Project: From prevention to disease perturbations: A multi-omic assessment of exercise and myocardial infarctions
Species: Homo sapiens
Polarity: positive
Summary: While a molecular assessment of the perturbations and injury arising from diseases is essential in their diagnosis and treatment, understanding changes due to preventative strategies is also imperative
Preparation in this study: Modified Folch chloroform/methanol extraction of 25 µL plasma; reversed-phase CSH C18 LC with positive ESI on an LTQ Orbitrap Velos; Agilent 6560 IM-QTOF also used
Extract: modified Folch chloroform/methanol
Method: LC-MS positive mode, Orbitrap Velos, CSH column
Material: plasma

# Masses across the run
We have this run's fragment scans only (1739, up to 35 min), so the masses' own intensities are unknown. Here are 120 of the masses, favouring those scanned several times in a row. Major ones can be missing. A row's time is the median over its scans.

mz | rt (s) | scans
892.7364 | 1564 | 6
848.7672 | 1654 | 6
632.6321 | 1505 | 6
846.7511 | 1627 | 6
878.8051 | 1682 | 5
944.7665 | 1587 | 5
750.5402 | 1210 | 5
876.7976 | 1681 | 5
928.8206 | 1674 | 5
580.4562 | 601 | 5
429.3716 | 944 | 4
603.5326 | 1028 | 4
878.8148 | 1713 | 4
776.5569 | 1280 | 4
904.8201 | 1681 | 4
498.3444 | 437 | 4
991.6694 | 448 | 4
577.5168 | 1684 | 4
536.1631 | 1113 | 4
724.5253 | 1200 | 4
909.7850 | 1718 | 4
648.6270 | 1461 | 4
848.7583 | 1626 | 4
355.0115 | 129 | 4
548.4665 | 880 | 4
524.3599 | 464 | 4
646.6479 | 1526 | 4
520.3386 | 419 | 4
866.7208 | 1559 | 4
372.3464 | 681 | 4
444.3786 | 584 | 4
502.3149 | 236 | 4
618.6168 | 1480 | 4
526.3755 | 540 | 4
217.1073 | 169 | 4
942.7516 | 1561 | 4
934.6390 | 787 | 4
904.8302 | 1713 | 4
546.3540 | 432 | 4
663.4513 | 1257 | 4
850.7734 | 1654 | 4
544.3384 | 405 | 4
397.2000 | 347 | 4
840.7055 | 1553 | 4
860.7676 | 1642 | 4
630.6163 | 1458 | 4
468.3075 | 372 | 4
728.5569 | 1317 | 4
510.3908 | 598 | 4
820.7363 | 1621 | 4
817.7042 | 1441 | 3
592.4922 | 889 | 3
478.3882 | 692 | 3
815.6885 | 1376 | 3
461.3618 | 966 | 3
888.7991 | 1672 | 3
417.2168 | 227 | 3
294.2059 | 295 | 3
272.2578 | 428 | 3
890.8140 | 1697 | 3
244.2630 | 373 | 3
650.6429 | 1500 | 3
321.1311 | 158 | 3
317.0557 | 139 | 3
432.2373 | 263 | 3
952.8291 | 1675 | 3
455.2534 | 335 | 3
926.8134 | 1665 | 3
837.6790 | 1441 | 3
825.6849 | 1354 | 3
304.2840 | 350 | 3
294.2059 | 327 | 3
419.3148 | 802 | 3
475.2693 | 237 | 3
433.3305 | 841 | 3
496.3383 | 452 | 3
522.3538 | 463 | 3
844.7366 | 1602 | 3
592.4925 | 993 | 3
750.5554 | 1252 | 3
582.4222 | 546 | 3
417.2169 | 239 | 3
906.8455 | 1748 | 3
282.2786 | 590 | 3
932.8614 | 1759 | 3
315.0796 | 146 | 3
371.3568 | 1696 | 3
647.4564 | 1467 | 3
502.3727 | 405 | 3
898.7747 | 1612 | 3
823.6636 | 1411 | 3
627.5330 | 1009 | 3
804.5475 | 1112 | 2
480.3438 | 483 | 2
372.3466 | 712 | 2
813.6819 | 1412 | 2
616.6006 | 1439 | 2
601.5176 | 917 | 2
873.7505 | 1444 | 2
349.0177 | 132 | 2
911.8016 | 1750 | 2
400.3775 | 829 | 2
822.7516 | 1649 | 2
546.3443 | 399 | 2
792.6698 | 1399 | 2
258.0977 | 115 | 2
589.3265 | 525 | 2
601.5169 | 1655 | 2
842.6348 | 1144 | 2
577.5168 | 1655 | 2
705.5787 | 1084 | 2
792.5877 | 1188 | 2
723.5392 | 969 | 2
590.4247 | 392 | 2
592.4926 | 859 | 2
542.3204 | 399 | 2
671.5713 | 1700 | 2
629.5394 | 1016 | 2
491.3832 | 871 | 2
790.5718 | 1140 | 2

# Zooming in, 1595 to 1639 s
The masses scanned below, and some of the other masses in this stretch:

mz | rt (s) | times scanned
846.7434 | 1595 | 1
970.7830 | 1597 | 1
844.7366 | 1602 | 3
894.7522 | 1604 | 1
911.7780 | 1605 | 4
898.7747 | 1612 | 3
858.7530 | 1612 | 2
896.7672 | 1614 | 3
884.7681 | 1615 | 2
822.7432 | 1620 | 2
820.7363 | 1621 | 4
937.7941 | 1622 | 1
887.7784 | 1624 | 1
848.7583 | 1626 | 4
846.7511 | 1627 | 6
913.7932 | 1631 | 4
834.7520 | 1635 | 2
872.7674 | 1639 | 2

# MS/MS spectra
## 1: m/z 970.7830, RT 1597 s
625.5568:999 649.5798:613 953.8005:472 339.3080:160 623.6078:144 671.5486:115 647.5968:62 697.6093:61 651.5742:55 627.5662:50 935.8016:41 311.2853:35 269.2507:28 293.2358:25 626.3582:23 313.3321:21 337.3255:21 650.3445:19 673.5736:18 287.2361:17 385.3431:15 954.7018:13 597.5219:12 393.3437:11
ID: Ion formula probably C63H104NO6+.

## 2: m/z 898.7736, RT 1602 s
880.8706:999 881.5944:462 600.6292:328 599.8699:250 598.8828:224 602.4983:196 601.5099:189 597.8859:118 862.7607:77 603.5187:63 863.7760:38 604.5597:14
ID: Ion formula probably C57H102NO6+. What was isolated is the M+2 isotope of that ion.

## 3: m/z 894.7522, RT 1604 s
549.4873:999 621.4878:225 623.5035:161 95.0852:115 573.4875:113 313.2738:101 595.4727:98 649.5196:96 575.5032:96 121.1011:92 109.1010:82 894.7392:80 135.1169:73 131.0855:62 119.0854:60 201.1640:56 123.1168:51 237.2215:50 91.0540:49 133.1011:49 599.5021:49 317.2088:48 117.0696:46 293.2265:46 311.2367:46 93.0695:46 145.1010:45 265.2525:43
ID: Lipid: TG 54:7 (C57H96O6, [M+NH4]+). Only the total of carbons and double bonds is known.

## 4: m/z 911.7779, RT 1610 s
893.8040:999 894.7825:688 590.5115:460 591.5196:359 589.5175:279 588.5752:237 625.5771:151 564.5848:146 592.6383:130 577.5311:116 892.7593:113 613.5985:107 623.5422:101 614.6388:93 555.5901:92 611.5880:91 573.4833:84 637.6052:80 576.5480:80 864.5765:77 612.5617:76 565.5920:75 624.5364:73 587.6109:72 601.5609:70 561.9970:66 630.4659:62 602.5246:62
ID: Ion formula probably C57H103N2O6+. This ion alone may not settle the call.

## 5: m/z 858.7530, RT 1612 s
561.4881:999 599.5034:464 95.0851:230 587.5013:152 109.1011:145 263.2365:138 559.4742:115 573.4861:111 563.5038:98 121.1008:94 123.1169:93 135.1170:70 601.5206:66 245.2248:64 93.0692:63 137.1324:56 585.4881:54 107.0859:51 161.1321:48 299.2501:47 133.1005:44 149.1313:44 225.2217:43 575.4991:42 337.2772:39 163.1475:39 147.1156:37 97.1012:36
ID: Lipid: TG 51:4 (C54H96O6, [M+NH4]+).

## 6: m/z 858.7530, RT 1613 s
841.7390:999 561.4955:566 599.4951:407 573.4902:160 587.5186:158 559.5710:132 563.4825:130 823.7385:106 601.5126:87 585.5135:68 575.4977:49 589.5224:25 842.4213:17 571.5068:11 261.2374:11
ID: Ion formula probably C54H100NO6+. A better scan would help confirm this.

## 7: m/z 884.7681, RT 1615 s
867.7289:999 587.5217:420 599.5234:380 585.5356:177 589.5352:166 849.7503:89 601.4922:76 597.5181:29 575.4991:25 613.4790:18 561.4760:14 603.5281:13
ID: The ion is C56H102NO6+.

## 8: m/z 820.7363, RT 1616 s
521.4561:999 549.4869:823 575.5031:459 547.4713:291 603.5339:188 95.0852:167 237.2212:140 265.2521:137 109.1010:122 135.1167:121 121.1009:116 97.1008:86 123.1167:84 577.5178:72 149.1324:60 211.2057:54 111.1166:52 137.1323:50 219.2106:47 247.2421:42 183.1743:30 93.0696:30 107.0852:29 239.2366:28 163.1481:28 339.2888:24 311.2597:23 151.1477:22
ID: Lipid: TG 48:2 (C51H94O6, [M+NH4]+).

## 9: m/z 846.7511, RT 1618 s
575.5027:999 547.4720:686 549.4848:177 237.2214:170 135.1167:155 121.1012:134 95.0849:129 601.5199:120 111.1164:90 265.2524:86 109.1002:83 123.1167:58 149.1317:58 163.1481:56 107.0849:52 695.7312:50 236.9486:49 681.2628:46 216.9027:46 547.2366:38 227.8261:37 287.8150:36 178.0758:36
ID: Lipid: TG 50:3 (C53H96O6, [M+NH4]+). Sum composition; the individual chains are not resolved.

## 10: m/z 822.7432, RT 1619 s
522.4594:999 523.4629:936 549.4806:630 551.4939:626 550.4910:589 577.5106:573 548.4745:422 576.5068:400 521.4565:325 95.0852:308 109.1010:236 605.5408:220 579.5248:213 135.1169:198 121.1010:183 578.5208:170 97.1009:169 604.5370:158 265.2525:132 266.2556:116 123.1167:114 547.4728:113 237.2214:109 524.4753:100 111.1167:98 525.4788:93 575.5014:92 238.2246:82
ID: The ion is C51H98NO6+. What was isolated is the M+2 isotope of that ion.

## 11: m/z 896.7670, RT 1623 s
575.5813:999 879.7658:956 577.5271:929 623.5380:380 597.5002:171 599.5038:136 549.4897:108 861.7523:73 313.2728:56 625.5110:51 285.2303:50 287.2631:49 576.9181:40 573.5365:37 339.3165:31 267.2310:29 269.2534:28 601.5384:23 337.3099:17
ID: The ion is C57H102NO6+.

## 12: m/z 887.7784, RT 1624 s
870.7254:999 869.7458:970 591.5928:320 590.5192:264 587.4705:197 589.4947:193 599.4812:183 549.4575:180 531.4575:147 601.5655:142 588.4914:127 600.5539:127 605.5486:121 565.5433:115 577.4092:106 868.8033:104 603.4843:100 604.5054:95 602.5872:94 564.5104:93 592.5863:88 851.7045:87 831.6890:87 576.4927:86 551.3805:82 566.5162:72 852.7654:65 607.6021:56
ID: Ion formula probably C55H103N2O6+. This ion alone may not settle the call.

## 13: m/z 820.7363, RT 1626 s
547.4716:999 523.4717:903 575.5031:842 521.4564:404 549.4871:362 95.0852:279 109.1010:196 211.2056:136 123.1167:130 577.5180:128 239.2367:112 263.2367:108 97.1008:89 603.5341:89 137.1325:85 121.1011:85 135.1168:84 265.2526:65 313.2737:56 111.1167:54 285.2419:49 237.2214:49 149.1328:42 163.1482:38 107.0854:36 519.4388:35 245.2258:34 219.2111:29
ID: Level 3: TG 48:2 | C51H94O6 | [M+NH4]+. Only the total of carbons and double bonds is known.

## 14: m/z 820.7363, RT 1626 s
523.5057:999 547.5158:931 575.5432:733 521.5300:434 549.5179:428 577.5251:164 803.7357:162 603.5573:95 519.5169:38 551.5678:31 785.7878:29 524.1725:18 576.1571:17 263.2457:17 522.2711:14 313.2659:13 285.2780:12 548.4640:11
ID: The ion is C51H98NO6+. A better scan would help confirm this.

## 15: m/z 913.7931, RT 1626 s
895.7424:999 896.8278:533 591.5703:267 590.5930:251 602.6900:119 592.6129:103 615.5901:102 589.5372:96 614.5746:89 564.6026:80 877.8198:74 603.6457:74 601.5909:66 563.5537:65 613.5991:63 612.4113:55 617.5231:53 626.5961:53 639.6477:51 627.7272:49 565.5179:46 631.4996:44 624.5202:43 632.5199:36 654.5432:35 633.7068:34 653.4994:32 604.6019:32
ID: Ion formula probably C57H105N2O6+. This ion alone may not settle the call.

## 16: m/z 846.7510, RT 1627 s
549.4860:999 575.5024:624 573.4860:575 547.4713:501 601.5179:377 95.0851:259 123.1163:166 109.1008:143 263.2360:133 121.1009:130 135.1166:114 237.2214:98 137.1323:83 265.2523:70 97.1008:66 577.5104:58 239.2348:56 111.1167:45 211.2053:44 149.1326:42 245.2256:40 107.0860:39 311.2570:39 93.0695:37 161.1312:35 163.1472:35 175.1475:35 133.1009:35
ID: Level 3: TG 50:3 | C53H96O6 | [M+NH4]+.

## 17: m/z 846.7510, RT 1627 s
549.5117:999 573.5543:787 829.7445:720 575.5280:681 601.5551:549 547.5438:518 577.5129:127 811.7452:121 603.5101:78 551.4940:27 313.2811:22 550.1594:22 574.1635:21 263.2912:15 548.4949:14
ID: Ion formula probably C53H100NO6+. A better scan would help confirm this.

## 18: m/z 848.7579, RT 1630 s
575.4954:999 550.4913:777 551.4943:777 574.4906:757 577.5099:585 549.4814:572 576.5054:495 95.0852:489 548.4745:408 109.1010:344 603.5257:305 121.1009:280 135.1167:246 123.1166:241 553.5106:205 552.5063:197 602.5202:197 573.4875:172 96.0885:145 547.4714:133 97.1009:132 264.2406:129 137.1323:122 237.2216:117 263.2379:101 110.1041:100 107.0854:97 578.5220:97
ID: Ion formula probably C53H100NO6+. What was isolated is the M+2 isotope of that ion.

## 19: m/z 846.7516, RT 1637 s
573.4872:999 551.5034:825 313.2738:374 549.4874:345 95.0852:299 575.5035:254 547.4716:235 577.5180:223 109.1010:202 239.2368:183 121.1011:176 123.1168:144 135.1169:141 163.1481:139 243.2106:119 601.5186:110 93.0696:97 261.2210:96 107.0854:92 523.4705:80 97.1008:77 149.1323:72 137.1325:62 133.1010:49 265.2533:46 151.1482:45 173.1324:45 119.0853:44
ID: [M+NH4]+ of TG 50:3, C53H96O6 (rule-based lipid annotation).

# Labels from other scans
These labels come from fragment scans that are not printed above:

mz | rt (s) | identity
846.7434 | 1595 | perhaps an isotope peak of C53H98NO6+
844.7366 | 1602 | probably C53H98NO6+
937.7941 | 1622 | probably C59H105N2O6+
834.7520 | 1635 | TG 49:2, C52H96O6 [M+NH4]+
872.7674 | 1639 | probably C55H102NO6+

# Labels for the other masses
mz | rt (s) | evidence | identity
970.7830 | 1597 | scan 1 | tentatively C63H104NO6+
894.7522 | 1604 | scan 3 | TG 54:7, C57H96O6 [M+NH4]+
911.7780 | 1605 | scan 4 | tentatively C57H103N2O6+
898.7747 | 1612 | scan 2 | perhaps an isotope peak of C57H102NO6+
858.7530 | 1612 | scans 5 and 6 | TG 51:4, C54H96O6 [M+NH4]+
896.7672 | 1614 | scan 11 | probably C57H102NO6+
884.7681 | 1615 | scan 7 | probably C56H102NO6+
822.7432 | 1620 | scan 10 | perhaps an isotope peak of C51H98NO6+
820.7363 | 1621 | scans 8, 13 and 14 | TG 48:2, C51H94O6 [M+NH4]+
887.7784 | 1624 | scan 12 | tentatively C55H103N2O6+
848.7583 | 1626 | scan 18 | perhaps an isotope peak of C53H100NO6+
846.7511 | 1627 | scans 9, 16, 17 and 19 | TG 50:3, C53H96O6 [M+NH4]+
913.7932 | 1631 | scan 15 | tentatively C57H105N2O6+